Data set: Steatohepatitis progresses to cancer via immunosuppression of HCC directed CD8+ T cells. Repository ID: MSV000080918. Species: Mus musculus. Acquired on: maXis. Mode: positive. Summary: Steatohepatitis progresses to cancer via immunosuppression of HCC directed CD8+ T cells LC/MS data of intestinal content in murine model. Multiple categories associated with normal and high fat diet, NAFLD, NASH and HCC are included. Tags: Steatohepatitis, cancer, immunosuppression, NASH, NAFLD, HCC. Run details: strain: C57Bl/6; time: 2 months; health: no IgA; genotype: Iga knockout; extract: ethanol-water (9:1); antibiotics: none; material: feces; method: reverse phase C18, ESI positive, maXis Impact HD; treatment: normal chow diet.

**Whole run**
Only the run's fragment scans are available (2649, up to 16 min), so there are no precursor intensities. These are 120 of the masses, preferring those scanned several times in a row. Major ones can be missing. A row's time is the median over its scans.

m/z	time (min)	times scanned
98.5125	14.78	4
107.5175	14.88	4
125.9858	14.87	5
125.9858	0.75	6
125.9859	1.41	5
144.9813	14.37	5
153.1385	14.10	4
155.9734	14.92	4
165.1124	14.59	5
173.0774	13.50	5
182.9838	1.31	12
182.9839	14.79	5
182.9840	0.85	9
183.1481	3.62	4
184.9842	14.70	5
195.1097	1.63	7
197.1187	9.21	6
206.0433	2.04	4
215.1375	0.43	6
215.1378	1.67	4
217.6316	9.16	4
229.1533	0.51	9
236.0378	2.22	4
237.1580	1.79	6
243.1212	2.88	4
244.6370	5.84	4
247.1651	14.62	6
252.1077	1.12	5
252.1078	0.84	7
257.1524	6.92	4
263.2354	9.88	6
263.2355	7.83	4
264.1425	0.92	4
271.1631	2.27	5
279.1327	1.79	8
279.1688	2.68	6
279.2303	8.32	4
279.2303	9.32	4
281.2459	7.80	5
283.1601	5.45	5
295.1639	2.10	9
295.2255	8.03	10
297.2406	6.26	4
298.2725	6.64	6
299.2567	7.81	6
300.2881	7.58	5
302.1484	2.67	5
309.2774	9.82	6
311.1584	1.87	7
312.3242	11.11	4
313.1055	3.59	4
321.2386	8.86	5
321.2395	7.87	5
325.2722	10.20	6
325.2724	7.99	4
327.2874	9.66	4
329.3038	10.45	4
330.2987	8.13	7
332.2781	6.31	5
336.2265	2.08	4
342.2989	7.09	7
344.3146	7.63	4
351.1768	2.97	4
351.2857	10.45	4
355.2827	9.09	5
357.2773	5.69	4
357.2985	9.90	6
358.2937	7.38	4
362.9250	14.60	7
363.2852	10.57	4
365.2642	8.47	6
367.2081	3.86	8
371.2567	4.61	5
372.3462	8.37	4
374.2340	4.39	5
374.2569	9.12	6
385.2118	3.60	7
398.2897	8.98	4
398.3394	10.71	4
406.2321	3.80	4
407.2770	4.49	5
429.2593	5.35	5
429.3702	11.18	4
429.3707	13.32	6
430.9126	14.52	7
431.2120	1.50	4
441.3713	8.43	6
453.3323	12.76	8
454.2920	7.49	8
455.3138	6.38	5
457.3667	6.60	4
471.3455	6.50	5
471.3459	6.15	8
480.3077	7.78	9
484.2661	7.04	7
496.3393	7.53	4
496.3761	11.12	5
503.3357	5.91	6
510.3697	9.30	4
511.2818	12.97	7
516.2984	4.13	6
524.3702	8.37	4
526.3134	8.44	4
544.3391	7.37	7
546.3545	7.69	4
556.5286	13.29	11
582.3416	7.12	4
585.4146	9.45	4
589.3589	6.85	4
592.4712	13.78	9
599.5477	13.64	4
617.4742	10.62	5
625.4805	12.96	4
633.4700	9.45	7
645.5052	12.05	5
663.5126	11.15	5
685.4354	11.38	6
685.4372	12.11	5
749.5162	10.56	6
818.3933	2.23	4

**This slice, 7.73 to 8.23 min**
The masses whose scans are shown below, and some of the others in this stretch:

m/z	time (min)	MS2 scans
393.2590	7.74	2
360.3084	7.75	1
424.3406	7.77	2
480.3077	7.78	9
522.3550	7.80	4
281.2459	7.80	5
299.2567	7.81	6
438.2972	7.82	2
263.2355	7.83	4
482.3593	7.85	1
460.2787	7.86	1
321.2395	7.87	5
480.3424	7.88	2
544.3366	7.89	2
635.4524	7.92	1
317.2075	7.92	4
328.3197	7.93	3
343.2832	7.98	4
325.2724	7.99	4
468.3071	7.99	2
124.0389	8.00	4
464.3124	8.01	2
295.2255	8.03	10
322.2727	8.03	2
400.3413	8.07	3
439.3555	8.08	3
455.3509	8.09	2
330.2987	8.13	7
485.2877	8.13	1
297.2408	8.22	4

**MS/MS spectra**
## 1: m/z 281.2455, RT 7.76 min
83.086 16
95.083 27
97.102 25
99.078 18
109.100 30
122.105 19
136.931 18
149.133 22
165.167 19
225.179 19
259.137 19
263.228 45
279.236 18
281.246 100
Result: Ion formula C18H33O2+; adduct and structure open. Much of the strong signal is not assigned to this ion.

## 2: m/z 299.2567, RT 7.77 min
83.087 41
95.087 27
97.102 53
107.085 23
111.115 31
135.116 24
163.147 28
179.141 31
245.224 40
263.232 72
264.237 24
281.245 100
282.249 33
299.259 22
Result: Ion formula C18H35O3+; adduct and structure open.
Peak formulas, by exact mass:
  299.259 = C18H35O3+ (precursor)
  281.245 = C18H33O2+ (loss of H2O)
  245.224 = C18H29+ (loss of 3 H2O)
  163.147 = C12H19+
  135.116 = C10H15+
  111.115 = C8H15+
  107.085 = C8H11+
  83.087 = C6H11+

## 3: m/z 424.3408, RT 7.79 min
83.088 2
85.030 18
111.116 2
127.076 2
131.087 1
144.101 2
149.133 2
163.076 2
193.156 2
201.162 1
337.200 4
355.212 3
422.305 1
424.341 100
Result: Tentative composition C25H46NO4+.

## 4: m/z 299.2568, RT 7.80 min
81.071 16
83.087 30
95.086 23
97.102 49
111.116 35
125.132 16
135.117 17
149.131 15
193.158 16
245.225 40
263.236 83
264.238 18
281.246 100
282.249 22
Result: Ion formula C18H35O3+; adduct and structure open.
Peak formulas, by exact mass:
  281.246 = C18H33O2+ (loss of H2O)
  263.236 = C18H31O+ (loss of 2 H2O)
  245.225 = C18H29+ (loss of 3 H2O)
  149.131 = C11H17+
  135.117 = C10H15+
  125.132 = C9H17+
  111.116 = C8H15+
  97.102 = C7H13+
  95.086 = C7H11+

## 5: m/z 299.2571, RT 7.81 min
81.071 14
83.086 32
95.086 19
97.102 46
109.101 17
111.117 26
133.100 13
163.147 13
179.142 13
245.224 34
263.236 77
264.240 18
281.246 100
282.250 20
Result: Ion formula C18H35O3+; adduct and structure open.
Peak formulas, by exact mass:
  281.246 = C18H33O2+ (loss of H2O)
  263.236 = C18H31O+ (loss of 2 H2O)
  245.224 = C18H29+ (loss of 3 H2O)
  163.147 = C12H19+
  133.100 = C10H13+
  111.117 = C8H15+
  109.101 = C8H13+
  97.102 = C7H13+
  95.086 = C7H11+
  83.086 = C6H11+
  81.071 = C6H9+

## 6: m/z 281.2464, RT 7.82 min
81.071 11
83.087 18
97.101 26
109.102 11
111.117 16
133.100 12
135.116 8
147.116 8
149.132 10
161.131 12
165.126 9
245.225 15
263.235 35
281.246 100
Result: C18H33O2+; most likely C18H32O2 as [M+H]+. No structure assigned.
Peak formulas, by exact mass:
  281.246 = C18H33O2+ (precursor)
  263.235 = C18H31O+ (loss of H2O)
  245.225 = C18H29+ (loss of 2 H2O)
  165.126 = C11H17O+
  149.132 = C11H17+
  147.116 = C11H15+
  135.116 = C10H15+
  133.100 = C10H13+
  111.117 = C8H15+
  109.102 = C8H13+
  97.101 = C7H13+
  83.087 = C6H11+
  81.071 = C6H9+

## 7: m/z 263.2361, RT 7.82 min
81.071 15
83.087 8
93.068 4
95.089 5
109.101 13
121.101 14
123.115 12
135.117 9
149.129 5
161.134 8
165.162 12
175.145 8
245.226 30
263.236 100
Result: Elutes with scan 6, and the two masses fit one molecule, C18H32O2, as [M+H]+ there and [M+H-H2O]+ here. The ion is then C18H31O+.
Peak formulas, by exact mass:
  263.236 = C18H31O+ (precursor)
  245.226 = C18H29+ (loss of H2O)
  165.162 = C12H21+ (loss of C6H10O)
  135.117 = C10H15+
  123.115 = C9H15+
  121.101 = C9H13+
  109.101 = C8H13+
  93.068 = C7H9+
  81.071 = C6H9+

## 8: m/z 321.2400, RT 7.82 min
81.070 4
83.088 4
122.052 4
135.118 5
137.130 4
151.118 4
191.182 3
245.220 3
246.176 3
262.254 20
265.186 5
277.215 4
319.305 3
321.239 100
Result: Ion formula C20H33O3+; adduct and structure open. A better scan would help confirm this.

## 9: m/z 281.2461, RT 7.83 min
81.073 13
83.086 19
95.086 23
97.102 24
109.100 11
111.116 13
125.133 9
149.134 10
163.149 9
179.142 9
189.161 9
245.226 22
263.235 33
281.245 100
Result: C18H33O2+; most likely C18H32O2 as [M+H]+. No structure assigned.
Peak formulas, by exact mass:
  281.245 = C18H33O2+ (precursor)
  263.235 = C18H31O+ (loss of H2O)
  245.226 = C18H29+ (loss of 2 H2O)
  179.142 = C12H19O+
  163.149 = C12H19+
  125.133 = C9H17+
  111.116 = C8H15+
  109.100 = C8H13+
  97.102 = C7H13+
  95.086 = C7H11+
  83.086 = C6H11+

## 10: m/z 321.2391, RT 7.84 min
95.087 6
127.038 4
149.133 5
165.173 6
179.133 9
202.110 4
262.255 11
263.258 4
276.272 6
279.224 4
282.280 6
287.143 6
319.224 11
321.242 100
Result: Ion formula C20H33O3+; adduct and structure open. A better scan would help confirm this.

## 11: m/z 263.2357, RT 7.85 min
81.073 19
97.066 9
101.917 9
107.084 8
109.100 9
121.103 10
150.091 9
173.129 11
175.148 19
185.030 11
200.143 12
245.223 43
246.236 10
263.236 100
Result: Comes out with scan 6, and the two masses fit one molecule, C18H32O2, as [M+H]+ there and [M+H-H2O]+ here. That would make the ion C18H31O+.

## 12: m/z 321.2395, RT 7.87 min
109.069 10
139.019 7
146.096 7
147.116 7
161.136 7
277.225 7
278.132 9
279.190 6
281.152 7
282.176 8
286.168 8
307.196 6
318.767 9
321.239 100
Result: Ion formula C20H33O3+; adduct and structure open. A better scan would help confirm this.

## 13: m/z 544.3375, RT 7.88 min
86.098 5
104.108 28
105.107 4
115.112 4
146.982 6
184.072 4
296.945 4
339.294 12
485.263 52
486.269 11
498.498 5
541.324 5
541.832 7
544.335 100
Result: A weak lead: LPC 18:1, C26H52NO7P, [M+Na]+.
Peak formulas, by exact mass:
  544.335 = C26H52NNaO7P+ (precursor)
  485.263 = C23H43NaO7P+ (loss of C3H9N)
  115.112 = C7H15O+
  104.108 = C5H14NO+

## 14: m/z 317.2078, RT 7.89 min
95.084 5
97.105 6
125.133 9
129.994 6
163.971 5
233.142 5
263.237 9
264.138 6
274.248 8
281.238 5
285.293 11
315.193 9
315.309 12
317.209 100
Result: Tentative composition C20H29O3+. A better scan would help confirm this.

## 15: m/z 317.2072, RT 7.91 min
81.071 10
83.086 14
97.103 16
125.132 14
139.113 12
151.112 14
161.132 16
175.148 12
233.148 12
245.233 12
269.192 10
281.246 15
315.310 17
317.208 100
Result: Ion formula C18H30NaO3+; adduct and structure open. This ion alone may not settle the call.

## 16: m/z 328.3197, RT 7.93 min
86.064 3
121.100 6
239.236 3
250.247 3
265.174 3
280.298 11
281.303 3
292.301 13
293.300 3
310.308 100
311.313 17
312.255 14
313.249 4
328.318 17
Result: C20H42NO2+; most likely C20H41NO2 as [M+H]+. No structure assigned.
Peak formulas, by exact mass:
  310.308 = C20H40NO+ (loss of H2O)
  292.301 = C20H38N+ (loss of 2 H2O)
  280.298 = C19H38N+ (loss of CH4O2)
  121.100 = C9H13+

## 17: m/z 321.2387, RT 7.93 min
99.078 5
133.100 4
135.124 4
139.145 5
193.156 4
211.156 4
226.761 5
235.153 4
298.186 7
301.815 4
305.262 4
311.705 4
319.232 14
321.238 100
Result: Tentative composition C20H33O3+. A better scan would help confirm this.

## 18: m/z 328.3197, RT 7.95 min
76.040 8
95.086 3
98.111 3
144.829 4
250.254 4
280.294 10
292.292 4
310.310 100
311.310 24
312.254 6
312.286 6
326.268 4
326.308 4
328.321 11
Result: C20H42NO2+; most likely C20H41NO2 as [M+H]+. No structure assigned.
Peak formulas, by exact mass:
  328.321 = C20H42NO2+ (precursor)
  312.286 = C19H38NO2+ (loss of CH4)
  310.310 = C20H40NO+ (loss of H2O)
  250.254 = C17H32N+
  76.040 = C2H6NO2+

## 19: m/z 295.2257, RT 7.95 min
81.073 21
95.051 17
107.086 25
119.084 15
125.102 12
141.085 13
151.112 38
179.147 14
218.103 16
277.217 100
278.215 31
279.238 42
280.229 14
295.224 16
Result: Ion formula C18H31O3+; adduct and structure open.

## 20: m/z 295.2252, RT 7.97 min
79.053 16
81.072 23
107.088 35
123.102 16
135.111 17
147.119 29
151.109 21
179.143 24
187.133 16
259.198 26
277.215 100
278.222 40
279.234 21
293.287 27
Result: Ion formula C18H31O3+; adduct and structure open. Much of the strong signal is not assigned to this ion.

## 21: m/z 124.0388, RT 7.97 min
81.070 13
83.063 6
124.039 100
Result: Ion formula C6H6NO2+; adduct and structure open. A better scan would help confirm this.

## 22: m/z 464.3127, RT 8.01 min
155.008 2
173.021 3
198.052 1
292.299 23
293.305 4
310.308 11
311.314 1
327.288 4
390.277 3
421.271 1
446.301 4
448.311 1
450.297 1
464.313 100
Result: A weak lead: LPE O-18:2, C23H46NO6P, [M+H]+.
Peak formulas, by exact mass:
  464.313 = C23H47NO6P+ (precursor)
  450.297 = C22H45NO6P+ (loss of CH2)
  446.301 = C23H45NO5P+ (loss of H2O)
  421.271 = C21H42O6P+ (loss of C2H5N)
  390.277 = C20H41NO4P+ (loss of C3H6O2)
  327.288 = C20H39O3+
  310.308 = C20H40NO+
  292.299 = C20H38N+
  155.008 = C3H8O5P+

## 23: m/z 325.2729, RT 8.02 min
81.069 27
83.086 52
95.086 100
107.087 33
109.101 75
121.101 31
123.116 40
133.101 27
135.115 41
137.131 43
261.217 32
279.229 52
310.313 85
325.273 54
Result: Tentative composition C20H37O3+.
Peak formulas, by exact mass:
  325.273 = C20H37O3+ (precursor)
  279.229 = C18H31O2+ (loss of C2H6O)
  261.217 = C18H29O+
  137.131 = C10H17+
  135.115 = C10H15+
  133.101 = C10H13+
  123.116 = C9H15+
  121.101 = C9H13+
  109.101 = C8H13+
  95.086 = C7H11+
  83.086 = C6H11+
  81.069 = C6H9+

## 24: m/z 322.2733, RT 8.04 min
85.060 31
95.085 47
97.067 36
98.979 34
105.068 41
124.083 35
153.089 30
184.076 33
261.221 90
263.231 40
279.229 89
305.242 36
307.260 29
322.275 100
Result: Ranked ion formulas (unconfirmed): C20H36NO2+, score 0.41. Small ions: 95.085 C7H11+.

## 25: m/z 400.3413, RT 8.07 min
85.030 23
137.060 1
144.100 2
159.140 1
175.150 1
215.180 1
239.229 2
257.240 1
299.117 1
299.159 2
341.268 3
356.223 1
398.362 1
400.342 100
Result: Ion formula C23H46NO4+; adduct and structure open.

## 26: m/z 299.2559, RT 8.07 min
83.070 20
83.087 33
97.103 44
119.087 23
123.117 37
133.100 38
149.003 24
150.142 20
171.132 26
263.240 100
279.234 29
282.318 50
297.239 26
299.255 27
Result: Tentative composition C18H35O3+. Much of the strong signal is not assigned to this ion.

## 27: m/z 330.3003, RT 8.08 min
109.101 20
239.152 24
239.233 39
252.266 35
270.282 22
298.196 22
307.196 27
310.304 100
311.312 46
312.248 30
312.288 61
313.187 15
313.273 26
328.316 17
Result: Tentative composition C19H40NO3+. Much of the strong signal is not assigned to this ion.

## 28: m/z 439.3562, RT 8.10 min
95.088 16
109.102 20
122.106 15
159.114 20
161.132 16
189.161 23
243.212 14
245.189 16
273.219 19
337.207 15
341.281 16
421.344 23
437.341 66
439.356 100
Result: Ion formula C30H47O2+; adduct and structure open.

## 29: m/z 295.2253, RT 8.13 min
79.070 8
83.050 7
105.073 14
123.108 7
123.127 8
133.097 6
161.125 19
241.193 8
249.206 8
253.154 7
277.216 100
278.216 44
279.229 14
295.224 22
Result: Tentative composition C18H31O3+.
Candidates for C18H30O3 [M+H]+, with the chance of each:
  OPC-8, CCC=CCC1C(=O)CCC1CCCCCCCC(=O)O (0.19)
  not listed (0.81)
Peak formulas, by exact mass:
  295.224 = C18H31O3+ (precursor)
  277.216 = C18H29O2+ (loss of H2O)
  241.193 = C18H25+ (loss of 3 H2O)
  83.050 = C5H7O+

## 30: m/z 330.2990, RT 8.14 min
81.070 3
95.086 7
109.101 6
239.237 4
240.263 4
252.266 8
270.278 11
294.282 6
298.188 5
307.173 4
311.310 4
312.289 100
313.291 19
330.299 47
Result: A weak lead: Cer 19:0;O2, C19H39NO3, [M+H]+.
Peak formulas, by exact mass:
  330.299 = C19H40NO3+ (precursor)
  312.289 = C19H38NO2+ (loss of H2O)
  270.278 = C17H36NO+ (loss of C2H4O2)
  252.266 = C17H34N+ (loss of C2H6O3)
  239.237 = C16H31O+ (loss of C3H9NO2)
  109.101 = C8H13+
  95.086 = C7H11+

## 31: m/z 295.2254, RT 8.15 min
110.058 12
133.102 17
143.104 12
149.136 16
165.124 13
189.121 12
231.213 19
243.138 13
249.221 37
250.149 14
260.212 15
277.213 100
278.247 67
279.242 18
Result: Ion formula C18H31O3+; adduct and structure open. Much of the strong signal is not assigned to this ion.

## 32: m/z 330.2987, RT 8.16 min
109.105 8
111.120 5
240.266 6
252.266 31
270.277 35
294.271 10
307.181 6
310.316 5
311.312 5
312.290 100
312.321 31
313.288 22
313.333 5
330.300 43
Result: C19H40NO3+; most likely C19H39NO3 as [M+H]+. No structure assigned.
Peak formulas, by exact mass:
  330.300 = C19H40NO3+ (precursor)
  312.290 = C19H38NO2+ (loss of H2O)
  270.277 = C17H36NO+ (loss of C2H4O2)
  252.266 = C17H34N+ (loss of C2H6O3)
  240.266 = C16H34N+ (loss of C3H6O3)

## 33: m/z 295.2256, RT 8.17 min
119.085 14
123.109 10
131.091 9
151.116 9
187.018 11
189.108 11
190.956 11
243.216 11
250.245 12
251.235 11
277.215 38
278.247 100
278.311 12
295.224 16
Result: Tentative composition C18H31O3+. Much of the strong signal is not assigned to this ion.

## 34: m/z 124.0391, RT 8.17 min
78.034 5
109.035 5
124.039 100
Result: C6H6NO2+; most likely C6H5NO2 as [M+H]+. No structure assigned. A better scan would help confirm this.
Candidates for C6H5NO2 [M+H]+, with the chance of each:
  Picolinic acid, O=C(O)c1ccccn1 (0.37)
  nicotinic acid, O=C(O)c1cccnc1 (0.14)
  not listed (0.49)
Peak formulas, by exact mass:
  124.039 = C6H6NO2+ (precursor)
  78.034 = C5H4N+ (loss of CH2O2)

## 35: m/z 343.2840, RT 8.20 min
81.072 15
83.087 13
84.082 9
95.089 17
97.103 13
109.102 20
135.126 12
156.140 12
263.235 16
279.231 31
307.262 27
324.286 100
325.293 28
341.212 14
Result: Tentative composition C20H39O4+. A better scan would help confirm this. Much of the strong signal is not assigned to this ion.

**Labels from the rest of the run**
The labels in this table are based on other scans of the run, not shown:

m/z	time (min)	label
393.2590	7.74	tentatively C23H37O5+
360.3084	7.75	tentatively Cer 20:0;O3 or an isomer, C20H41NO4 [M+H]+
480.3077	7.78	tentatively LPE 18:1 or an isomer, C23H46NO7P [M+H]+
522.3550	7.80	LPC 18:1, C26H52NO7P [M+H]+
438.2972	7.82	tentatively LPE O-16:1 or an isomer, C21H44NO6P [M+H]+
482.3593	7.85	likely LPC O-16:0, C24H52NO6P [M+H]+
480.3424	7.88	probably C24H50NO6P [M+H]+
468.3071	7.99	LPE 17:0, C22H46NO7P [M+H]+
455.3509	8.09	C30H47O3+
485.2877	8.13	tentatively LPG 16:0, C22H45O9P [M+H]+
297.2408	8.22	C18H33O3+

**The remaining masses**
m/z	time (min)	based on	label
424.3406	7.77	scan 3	tentatively C25H46NO4+
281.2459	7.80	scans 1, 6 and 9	probably C18H32O2 [M+H]+
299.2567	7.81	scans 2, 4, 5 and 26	C18H35O3+
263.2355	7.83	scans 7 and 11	probably C18H32O2 [M+H-H2O]+
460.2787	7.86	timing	probably [M+Na]+ of the molecule that gives 438.2972 (tentatively LPE O-16:1 or an isomer)
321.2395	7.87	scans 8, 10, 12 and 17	probably C20H33O3+
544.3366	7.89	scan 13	tentatively LPC 18:1, C26H52NO7P [M+Na]+
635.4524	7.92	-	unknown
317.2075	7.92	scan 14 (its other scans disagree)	tentatively C20H29O3+
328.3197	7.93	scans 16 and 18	probably C20H41NO2 [M+H]+
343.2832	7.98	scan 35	tentatively C20H39O4+ (the spectrum may be mixed)
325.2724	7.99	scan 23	tentatively C20H37O3+
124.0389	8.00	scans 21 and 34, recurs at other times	probably C6H5NO2 [M+H]+ (perhaps background, or a peak's tail)
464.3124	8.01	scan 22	tentatively LPE O-18:2, C23H46NO6P [M+H]+
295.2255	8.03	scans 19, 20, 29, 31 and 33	probably C18H31O3+
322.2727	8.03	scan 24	unknown
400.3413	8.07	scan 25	probably C23H46NO4+
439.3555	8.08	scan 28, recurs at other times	probably C30H47O2+ (perhaps background, or a peak's tail)
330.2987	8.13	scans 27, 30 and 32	tentatively Cer 19:0;O2, C19H39NO3 [M+H]+

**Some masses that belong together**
- At 7.82 min, 2 masses probably come from one molecule, tentatively LPE O-16:1 or an isomer (C21H44NO6P): 438.2972 [M+H]+ and 460.2787 [M+Na]+.